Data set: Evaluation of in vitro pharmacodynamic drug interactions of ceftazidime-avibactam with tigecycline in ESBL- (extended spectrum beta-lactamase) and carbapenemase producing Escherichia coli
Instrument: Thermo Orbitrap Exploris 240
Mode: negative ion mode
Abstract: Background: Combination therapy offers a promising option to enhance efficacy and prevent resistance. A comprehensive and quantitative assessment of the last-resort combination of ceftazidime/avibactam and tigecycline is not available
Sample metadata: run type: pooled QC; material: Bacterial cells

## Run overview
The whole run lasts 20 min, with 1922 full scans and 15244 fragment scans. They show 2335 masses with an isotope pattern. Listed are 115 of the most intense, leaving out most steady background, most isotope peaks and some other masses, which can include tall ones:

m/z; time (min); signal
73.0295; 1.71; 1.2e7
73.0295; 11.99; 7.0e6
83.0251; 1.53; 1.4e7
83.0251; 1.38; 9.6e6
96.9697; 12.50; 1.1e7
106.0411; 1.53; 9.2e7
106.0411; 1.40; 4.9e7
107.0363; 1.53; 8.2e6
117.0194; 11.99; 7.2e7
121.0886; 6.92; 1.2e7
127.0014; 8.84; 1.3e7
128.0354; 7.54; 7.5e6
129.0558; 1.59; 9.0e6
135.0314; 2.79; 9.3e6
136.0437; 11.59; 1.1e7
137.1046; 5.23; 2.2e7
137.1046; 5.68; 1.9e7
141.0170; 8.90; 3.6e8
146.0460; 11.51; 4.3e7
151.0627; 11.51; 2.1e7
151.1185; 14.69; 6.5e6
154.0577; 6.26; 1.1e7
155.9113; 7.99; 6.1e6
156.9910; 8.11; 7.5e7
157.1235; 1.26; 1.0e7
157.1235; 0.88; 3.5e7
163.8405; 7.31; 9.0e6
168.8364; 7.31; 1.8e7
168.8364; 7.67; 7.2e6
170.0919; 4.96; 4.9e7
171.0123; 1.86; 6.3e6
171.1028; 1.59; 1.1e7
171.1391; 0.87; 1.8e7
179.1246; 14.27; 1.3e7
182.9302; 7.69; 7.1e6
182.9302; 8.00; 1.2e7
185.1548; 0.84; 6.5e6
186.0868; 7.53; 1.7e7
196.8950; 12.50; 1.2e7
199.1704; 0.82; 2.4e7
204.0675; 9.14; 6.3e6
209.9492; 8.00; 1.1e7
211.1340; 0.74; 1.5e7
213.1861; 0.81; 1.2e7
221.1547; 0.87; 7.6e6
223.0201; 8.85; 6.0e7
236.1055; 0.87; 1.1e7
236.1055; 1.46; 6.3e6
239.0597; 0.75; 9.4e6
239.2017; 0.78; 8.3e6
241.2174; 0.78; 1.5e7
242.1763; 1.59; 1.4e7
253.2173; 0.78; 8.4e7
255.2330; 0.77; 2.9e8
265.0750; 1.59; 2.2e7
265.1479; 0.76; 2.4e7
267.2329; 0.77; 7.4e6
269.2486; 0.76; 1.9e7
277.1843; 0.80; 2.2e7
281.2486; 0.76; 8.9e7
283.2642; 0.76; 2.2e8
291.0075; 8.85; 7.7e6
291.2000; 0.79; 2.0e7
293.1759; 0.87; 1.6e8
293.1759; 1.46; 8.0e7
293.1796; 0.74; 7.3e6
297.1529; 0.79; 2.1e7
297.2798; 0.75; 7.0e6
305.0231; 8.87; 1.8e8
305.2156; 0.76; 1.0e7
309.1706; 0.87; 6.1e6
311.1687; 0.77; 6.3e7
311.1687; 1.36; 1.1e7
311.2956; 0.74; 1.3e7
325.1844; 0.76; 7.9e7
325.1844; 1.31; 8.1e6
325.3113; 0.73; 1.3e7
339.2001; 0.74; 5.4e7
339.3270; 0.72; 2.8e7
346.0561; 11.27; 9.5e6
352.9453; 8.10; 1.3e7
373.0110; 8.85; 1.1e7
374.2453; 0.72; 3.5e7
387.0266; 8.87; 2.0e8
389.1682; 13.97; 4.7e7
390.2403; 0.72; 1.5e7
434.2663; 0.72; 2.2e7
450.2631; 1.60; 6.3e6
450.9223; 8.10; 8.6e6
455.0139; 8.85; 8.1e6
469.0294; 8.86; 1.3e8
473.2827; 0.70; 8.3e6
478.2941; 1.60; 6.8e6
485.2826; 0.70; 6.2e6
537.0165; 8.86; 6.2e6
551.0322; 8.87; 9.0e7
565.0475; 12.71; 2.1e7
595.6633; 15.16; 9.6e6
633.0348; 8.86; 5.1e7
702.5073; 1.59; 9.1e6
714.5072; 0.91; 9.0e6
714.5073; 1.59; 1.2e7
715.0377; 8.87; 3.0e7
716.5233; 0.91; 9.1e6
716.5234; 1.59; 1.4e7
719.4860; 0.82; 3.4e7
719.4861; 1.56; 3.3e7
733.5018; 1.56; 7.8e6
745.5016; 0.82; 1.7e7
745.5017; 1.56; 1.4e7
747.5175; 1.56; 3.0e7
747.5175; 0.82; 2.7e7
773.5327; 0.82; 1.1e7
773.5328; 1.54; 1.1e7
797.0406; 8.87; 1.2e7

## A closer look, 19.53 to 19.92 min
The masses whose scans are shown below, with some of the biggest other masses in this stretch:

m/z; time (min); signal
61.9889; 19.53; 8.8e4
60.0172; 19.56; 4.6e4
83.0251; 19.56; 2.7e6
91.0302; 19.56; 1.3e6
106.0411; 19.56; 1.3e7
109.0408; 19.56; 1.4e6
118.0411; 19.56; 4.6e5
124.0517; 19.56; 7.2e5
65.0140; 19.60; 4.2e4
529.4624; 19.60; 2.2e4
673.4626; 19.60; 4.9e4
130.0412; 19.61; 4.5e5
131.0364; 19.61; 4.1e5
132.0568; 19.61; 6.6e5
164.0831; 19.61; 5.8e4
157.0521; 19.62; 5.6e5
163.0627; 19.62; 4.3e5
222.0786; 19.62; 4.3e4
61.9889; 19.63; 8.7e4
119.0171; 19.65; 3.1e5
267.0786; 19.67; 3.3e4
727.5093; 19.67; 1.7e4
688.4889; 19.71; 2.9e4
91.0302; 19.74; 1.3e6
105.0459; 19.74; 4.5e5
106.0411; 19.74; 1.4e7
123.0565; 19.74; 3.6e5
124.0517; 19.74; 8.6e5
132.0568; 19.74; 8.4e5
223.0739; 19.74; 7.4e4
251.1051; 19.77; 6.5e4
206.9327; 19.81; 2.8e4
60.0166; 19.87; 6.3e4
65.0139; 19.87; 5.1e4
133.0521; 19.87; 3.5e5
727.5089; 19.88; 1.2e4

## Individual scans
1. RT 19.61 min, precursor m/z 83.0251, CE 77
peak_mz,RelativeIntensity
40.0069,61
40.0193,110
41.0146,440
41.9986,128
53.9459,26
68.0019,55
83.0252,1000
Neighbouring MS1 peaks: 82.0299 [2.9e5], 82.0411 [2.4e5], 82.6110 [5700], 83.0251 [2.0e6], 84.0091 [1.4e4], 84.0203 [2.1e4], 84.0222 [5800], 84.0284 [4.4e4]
Composition C3H3N2O-; not identified further.
Annotated peaks: 83.0252 precursor | 68.0019 C2N2O-• | 41.9986 CNO- (C2H3N lost) | 40.0193 C2H2N- (HNCO lost)

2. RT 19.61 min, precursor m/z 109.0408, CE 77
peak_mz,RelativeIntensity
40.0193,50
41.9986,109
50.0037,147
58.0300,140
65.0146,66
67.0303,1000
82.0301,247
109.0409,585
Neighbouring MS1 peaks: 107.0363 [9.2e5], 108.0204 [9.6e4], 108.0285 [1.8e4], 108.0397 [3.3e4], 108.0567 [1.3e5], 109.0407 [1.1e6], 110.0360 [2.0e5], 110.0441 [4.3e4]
Ion C5H5N2O-, likely [M-H]- of C5H6N2O; structure open.
Structure candidates for C5H6N2O [M-H]-, most likely first: N-[(Z)-2-cyanoethenyl]acetamide, CC(=O)NC=CC#N (30%) | N-(1-cyanoethenyl)acetamide, C=C(C#N)NC(C)=O (8%) | not listed (62%)
Annotated peaks: 109.0409 precursor | 82.0301 C4H4NO- (HCN lost) | 67.0303 C3H3N2- (C2H2O lost) | 65.0146 C3HN2- (C2H4O lost) | 50.0037 C3N- (C2H5NO lost) | 41.9986 CNO- (C4H5N lost) | 40.0193 C2H2N- (C3H3NO lost)

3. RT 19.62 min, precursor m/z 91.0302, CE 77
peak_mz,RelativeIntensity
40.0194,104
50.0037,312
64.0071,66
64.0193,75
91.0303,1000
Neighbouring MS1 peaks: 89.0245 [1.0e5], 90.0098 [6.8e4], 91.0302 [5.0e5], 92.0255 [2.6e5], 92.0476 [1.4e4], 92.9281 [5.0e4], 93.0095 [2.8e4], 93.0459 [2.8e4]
Composition C5H3N2-; not identified further.
Annotated peaks: 91.0303 precursor | 64.0193 C4H2N- (HCN lost) | 64.0071 C3N2-• | 50.0037 C3N- (C2H3N lost)

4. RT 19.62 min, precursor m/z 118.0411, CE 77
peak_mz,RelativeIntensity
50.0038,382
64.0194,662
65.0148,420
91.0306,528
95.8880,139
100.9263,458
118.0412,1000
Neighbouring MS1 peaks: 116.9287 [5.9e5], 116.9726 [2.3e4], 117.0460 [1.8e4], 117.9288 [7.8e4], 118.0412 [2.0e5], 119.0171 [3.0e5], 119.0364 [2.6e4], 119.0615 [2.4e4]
Ion C6H4N3-, likely [M-H]- of C6H5N3; structure open.
Structure candidates for C6H5N3 [M-H]-, most likely first: 1H-imidazo[4,5-b]pyridine, c1cnc2nc[nH]c2c1 (14%) | not listed (86%)
Annotated peaks: 118.0412 precursor | 91.0306 C5H3N2- (HCN lost) | 65.0148 C3HN2- (C3H3N lost) | 64.0194 C4H2N- (C2H2N2 lost) | 50.0038 C3N- (C3H4N2 lost)

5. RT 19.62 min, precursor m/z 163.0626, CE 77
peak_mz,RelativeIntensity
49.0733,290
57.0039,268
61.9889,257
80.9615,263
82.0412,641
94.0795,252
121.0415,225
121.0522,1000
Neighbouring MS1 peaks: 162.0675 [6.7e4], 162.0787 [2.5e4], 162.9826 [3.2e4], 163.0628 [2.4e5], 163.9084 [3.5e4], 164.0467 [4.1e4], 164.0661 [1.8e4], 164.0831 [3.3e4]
Composition C7H7N4O-; not identified further.
Annotated peaks: 121.0522 C5H5N4- (C2H2O lost) | 121.0415 C6H5N2O- (CH2N2 lost) | 82.0412 C3H4N3- (C4H3NO lost)

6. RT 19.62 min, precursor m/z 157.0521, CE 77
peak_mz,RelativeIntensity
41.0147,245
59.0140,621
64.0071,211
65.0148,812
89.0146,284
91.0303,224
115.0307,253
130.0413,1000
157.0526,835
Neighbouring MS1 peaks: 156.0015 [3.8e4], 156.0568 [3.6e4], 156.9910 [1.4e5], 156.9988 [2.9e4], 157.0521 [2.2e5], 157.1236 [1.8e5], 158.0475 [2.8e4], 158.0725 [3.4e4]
Ion C8H5N4-, likely [M-H]- of C8H6N4; structure open.
Structure candidates for C8H6N4 [M-H]-, most likely first: [3-(cyanoamino)phenyl]cyanamide, N#CNc1cccc(NC#N)c1 (26%) | 1H-benzimidazol-2-ylcyanamide, N#CNc1nc2ccccc2[nH]1 (11%) | 2-amino-3H-benzimidazole-5-carbonitrile, N#Cc1ccc2nc(N)[nH]c2c1 (4%) | [2-(cyanoamino)phenyl]cyanamide, N#CNc1ccccc1NC#N (4%) | not listed (55%)
Annotated peaks: 157.0526 precursor | 130.0413 C7H4N3- (HCN lost) | 91.0303 C5H3N2- (C3H2N2 lost) | 65.0148 C3HN2- (C5H4N2 lost) | 64.0071 C3N2-•

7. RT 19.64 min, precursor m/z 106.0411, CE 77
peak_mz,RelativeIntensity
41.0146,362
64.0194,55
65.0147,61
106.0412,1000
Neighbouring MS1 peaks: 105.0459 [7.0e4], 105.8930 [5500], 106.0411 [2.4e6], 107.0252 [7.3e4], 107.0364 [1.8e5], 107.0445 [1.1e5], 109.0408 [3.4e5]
Ion C5H4N3-, likely [M-H]- of C5H5N3; structure open.
Structure candidates for C5H5N3 [M-H]-, most likely first: 5-ethynyl-1H-imidazol-2-amine, C#Cc1cnc(N)[nH]1 (10%) | CC(CC#N)=NC#N (in silico) (4%) | not listed (86%)
Annotated peaks: 106.0412 precursor | 65.0147 C3HN2- (C2H3N lost) | 64.0194 C4H2N- (CH2N2 lost)

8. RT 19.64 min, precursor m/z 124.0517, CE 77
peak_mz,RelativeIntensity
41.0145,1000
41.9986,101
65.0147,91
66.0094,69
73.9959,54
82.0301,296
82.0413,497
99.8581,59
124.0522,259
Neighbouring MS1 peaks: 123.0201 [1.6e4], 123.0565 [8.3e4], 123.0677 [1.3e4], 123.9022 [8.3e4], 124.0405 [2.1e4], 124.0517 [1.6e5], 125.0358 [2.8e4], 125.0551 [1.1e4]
Composition C5H6N3O-; not identified further.
Annotated peaks: 124.0522 precursor | 82.0413 C3H4N3- (C2H2O lost) | 82.0301 C4H4NO- (CH2N2 lost) | 65.0147 C3HN2- (C2H5NO lost) | 41.9986 CNO- (C4H6N2 lost)

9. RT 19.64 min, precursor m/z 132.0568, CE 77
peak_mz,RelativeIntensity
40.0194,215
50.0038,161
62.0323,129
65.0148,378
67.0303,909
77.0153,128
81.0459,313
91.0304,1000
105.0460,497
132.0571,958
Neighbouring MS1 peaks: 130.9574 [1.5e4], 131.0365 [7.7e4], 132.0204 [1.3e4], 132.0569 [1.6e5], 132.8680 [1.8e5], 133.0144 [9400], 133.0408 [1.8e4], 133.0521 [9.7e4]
Ion C7H6N3-, likely [M-H]- of C7H7N3; structure open.
Structure candidates for C7H7N3 [M-H]-, most likely first: imidazo[1,2-a]pyridin-5-amine, Nc1cccc2nccn12 (9%) | 1-(1H-pyrrol-2-yl)imidazole, c1c[nH]c(-n2ccnc2)c1 (8%) | 1-(1H-pyrrol-3-yl)imidazole, c1cn(-c2cc[nH]c2)cn1 (3%) | not listed (80%)
Annotated peaks: 132.0571 precursor | 105.0460 C6H5N2- (HCN lost) | 91.0304 C5H3N2- (C2H3N lost) | 77.0153 C4HN2- (C3H5N lost) | 67.0303 C3H3N2- (C4H3N lost) | 65.0148 C3HN2- (C4H5N lost) | 50.0038 C3N- (C4H6N2 lost) | 40.0194 C2H2N- (C5H4N2 lost)

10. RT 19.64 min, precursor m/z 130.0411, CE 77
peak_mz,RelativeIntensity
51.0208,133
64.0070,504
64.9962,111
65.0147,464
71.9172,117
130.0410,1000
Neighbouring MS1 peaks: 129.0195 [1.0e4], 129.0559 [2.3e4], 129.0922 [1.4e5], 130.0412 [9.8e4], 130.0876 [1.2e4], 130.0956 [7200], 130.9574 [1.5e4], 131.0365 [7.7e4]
Ion C7H4N3-, likely [M-H]- of C7H5N3; structure open.
Annotated peaks: 130.0410 precursor | 65.0147 C3HN2- (C4H3N lost) | 64.0070 C3N2-•

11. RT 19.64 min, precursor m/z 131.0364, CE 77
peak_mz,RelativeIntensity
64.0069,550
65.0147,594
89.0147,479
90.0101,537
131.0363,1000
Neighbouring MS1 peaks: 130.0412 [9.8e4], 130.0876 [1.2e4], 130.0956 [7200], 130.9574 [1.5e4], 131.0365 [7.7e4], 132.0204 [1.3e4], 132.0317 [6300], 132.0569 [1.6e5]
Composition C6H3N4-; not identified further. Likely class: Organonitrogen compounds.
Annotated peaks: 131.0363 precursor | 90.0101 C4N3- (C2H3N lost) | 65.0147 C3HN2- (C3H2N2 lost) | 64.0069 C3N2-•

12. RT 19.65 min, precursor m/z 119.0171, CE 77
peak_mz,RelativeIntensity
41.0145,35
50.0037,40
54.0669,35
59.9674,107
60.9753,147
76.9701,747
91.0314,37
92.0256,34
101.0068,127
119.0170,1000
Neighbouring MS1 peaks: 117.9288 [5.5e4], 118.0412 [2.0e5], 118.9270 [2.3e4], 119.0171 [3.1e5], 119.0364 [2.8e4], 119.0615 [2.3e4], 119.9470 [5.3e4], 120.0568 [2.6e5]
Best ion formula, uncertain: C4H7O2S-. Likely class: Sulfonyls.
Annotated peaks: 119.0170 precursor | 101.0068 C4H5OS- (H2O lost) | 76.9701 CHO2S- (C3H6 lost) | 60.9753 CHOS- (C3H6O lost)

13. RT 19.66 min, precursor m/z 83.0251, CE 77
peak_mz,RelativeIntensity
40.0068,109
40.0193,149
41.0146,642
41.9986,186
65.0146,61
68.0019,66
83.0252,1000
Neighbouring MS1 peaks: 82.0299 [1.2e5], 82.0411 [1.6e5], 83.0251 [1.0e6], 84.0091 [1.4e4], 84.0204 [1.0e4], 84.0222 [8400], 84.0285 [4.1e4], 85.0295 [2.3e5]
Composition C3H3N2O-; not identified further.
Annotated peaks: 83.0252 precursor | 68.0019 C2N2O-• | 65.0146 C3HN2- (H2O lost) | 41.9986 CNO- (C2H3N lost) | 40.0193 C2H2N- (HNCO lost)

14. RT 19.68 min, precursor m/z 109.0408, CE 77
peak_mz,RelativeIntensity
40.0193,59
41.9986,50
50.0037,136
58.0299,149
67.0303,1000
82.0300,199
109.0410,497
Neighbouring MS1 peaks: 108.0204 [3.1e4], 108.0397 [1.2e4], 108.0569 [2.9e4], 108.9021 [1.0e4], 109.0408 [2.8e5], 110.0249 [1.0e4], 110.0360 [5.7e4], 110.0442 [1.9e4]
Ion C5H5N2O-, likely [M-H]- of C5H6N2O; structure open.
Structure candidates for C5H6N2O [M-H]-, most likely first: N-[(Z)-2-cyanoethenyl]acetamide, CC(=O)NC=CC#N (30%) | N-(1-cyanoethenyl)acetamide, C=C(C#N)NC(C)=O (8%) | not listed (62%)
Annotated peaks: 109.0410 precursor | 82.0300 C4H4NO- (HCN lost) | 67.0303 C3H3N2- (C2H2O lost) | 50.0037 C3N- (C2H5NO lost) | 41.9986 CNO- (C4H5N lost) | 40.0193 C2H2N- (C3H3NO lost)

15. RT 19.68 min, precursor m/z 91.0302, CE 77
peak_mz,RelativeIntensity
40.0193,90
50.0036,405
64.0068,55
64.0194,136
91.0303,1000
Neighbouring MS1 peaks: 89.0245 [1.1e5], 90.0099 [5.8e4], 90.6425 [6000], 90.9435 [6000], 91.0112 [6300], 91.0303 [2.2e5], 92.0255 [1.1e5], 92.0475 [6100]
Composition C5H3N2-; not identified further.
Annotated peaks: 91.0303 precursor | 64.0194 C4H2N- (HCN lost) | 64.0068 C3N2-• | 50.0036 C3N- (C2H3N lost)

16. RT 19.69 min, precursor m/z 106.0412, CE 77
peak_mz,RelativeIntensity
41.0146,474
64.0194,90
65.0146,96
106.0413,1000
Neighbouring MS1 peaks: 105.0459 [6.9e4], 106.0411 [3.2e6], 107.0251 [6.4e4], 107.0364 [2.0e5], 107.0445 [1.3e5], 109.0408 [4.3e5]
Ion C5H4N3-, likely [M-H]- of C5H5N3; structure open.
Structure candidates for C5H5N3 [M-H]-, most likely first: 5-ethynyl-1H-imidazol-2-amine, C#Cc1cnc(N)[nH]1 (10%) | CC(CC#N)=NC#N (in silico) (4%) | not listed (86%)
Annotated peaks: 106.0413 precursor | 65.0146 C3HN2- (C2H3N lost) | 64.0194 C4H2N- (CH2N2 lost)

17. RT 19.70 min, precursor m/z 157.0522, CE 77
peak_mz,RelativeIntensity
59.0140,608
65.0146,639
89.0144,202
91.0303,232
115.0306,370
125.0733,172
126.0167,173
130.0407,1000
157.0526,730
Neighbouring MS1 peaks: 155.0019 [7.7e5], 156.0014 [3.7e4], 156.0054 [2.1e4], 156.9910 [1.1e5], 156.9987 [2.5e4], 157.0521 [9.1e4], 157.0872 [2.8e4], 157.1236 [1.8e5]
Ion C8H5N4-, likely [M-H]- of C8H6N4; structure open.
Structure candidates for C8H6N4 [M-H]-, most likely first: [3-(cyanoamino)phenyl]cyanamide, N#CNc1cccc(NC#N)c1 (6%) | [2-(cyanoamino)phenyl]cyanamide, N#CNc1ccccc1NC#N (6%) | quinoxaline-2,3-diimine, N=C1N=c2ccccc2=NC1=N (5%) | [4-(cyanoamino)phenyl]cyanamide, N#CNc1ccc(NC#N)cc1 (4%) | not listed (79%)
Annotated peaks: 157.0526 precursor | 130.0407 C7H4N3- (HCN lost) | 91.0303 C5H3N2- (C3H2N2 lost) | 65.0146 C3HN2- (C5H4N2 lost)

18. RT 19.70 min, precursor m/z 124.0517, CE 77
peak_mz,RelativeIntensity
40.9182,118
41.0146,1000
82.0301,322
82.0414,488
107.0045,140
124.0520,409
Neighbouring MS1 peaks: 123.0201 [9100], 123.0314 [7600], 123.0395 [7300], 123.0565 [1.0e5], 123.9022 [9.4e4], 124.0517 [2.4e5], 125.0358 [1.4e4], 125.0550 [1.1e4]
Composition C5H6N3O-; not identified further.
Annotated peaks: 124.0520 precursor | 82.0414 C3H4N3- (C2H2O lost) | 82.0301 C4H4NO- (CH2N2 lost)

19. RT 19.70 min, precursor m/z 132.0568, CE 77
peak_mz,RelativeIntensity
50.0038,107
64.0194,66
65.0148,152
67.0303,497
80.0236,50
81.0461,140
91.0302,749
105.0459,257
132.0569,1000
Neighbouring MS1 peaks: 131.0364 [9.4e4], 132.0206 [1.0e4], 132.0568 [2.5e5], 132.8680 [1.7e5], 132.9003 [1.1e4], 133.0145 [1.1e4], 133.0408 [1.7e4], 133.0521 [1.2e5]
Composition C7H6N3-; not identified further.
Annotated peaks: 132.0569 precursor | 105.0459 C6H5N2- (HCN lost) | 91.0302 C5H3N2- (C2H3N lost) | 67.0303 C3H3N2- (C4H3N lost) | 65.0148 C3HN2- (C4H5N lost) | 64.0194 C4H2N- (C3H4N2 lost) | 50.0038 C3N- (C4H6N2 lost)

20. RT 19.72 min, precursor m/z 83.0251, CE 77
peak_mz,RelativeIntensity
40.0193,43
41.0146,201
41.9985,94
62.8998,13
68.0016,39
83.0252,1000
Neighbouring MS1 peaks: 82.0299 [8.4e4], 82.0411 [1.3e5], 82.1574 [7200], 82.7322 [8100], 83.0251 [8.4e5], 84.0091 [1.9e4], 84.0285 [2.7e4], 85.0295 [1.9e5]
Composition C3H3N2O-; not identified further.
Annotated peaks: 83.0252 precursor | 68.0016 C2N2O-• | 41.9985 CNO- (C2H3N lost) | 40.0193 C2H2N- (HNCO lost)

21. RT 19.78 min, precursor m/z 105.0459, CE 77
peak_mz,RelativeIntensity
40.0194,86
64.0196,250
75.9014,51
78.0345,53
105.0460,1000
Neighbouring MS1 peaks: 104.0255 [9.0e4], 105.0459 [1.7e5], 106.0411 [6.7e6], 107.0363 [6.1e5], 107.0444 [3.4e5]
Composition C6H5N2-; not identified further.
Annotated peaks: 105.0460 precursor | 78.0345 C5H4N- (HCN lost) | 64.0196 C4H2N- (C2H3N lost) | 40.0194 C2H2N- (C4H3N lost)

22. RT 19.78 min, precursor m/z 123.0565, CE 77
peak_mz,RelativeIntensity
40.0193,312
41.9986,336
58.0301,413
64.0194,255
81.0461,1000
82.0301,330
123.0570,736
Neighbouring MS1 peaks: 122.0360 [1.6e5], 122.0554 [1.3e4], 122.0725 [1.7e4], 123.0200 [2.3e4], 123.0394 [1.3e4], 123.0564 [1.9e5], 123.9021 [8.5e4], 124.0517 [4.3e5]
Composition C6H7N2O-; not identified further.
Annotated peaks: 123.0570 precursor | 82.0301 C4H4NO- (C2H3N lost) | 81.0461 C4H5N2- (C2H2O lost) | 64.0194 C4H2N- (C2H5NO lost) | 58.0301 C2H4NO- (C4H3N lost) | 41.9986 CNO- (C5H7N lost) | 40.0193 C2H2N- (C4H5NO lost)

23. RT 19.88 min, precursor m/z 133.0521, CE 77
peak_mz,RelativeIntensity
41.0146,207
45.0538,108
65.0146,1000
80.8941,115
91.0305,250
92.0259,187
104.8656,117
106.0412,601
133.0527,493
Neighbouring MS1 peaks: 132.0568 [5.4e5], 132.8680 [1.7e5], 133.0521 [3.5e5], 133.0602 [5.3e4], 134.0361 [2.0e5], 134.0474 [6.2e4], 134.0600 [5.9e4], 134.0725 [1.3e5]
Composition C6H5N4-; not identified further.
Annotated peaks: 133.0527 precursor | 106.0412 C5H4N3- (HCN lost) | 92.0259 C4H2N3- (C2H3N lost) | 91.0305 C5H3N2- (CH2N2 lost) | 65.0146 C3HN2- (C3H4N2 lost)

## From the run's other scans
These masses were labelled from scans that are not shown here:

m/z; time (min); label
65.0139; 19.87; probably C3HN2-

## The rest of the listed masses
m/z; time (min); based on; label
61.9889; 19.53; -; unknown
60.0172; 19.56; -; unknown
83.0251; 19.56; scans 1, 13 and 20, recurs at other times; C3H3N2O- (perhaps background, or a peak's tail)
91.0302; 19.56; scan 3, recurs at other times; C5H3N2- (perhaps background, or a peak's tail)
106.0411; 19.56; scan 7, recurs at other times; probably C5H5N3 [M-H]- (perhaps background, or a peak's tail)
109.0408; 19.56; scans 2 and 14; probably C5H6N2O [M-H]-
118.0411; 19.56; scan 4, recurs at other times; probably C6H5N3 [M-H]- (perhaps background, or a peak's tail)
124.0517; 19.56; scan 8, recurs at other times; C5H6N3O- (perhaps background, or a peak's tail)
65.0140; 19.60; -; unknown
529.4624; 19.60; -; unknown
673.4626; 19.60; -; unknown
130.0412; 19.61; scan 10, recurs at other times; probably C7H5N3 [M-H]- (perhaps background, or a peak's tail)
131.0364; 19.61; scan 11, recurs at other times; C6H3N4- (perhaps background, or a peak's tail)
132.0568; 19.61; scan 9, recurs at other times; probably C7H7N3 [M-H]- (perhaps background, or a peak's tail)
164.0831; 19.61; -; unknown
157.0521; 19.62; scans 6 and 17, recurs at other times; probably C8H6N4 [M-H]- (perhaps background, or a peak's tail)
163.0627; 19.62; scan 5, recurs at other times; C7H7N4O- (perhaps background, or a peak's tail)
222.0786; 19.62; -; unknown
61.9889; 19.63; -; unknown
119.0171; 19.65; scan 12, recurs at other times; tentatively C4H7O2S- (perhaps background, or a peak's tail)
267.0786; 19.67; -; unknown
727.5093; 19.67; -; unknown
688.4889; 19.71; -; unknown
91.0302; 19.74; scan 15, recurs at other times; C5H3N2- (perhaps background, or a peak's tail)
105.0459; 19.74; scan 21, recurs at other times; C6H5N2- (perhaps background, or a peak's tail)
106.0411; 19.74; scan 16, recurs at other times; probably C5H5N3 [M-H]- (perhaps background, or a peak's tail)
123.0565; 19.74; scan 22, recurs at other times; C6H7N2O- (perhaps background, or a peak's tail)
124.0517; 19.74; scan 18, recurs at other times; C5H6N3O- (perhaps background, or a peak's tail)
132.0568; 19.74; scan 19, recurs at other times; C7H6N3- (perhaps background, or a peak's tail)
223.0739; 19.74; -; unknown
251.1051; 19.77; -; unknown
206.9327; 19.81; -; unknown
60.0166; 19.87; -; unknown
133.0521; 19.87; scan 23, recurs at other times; C6H5N4- (perhaps background, or a peak's tail)
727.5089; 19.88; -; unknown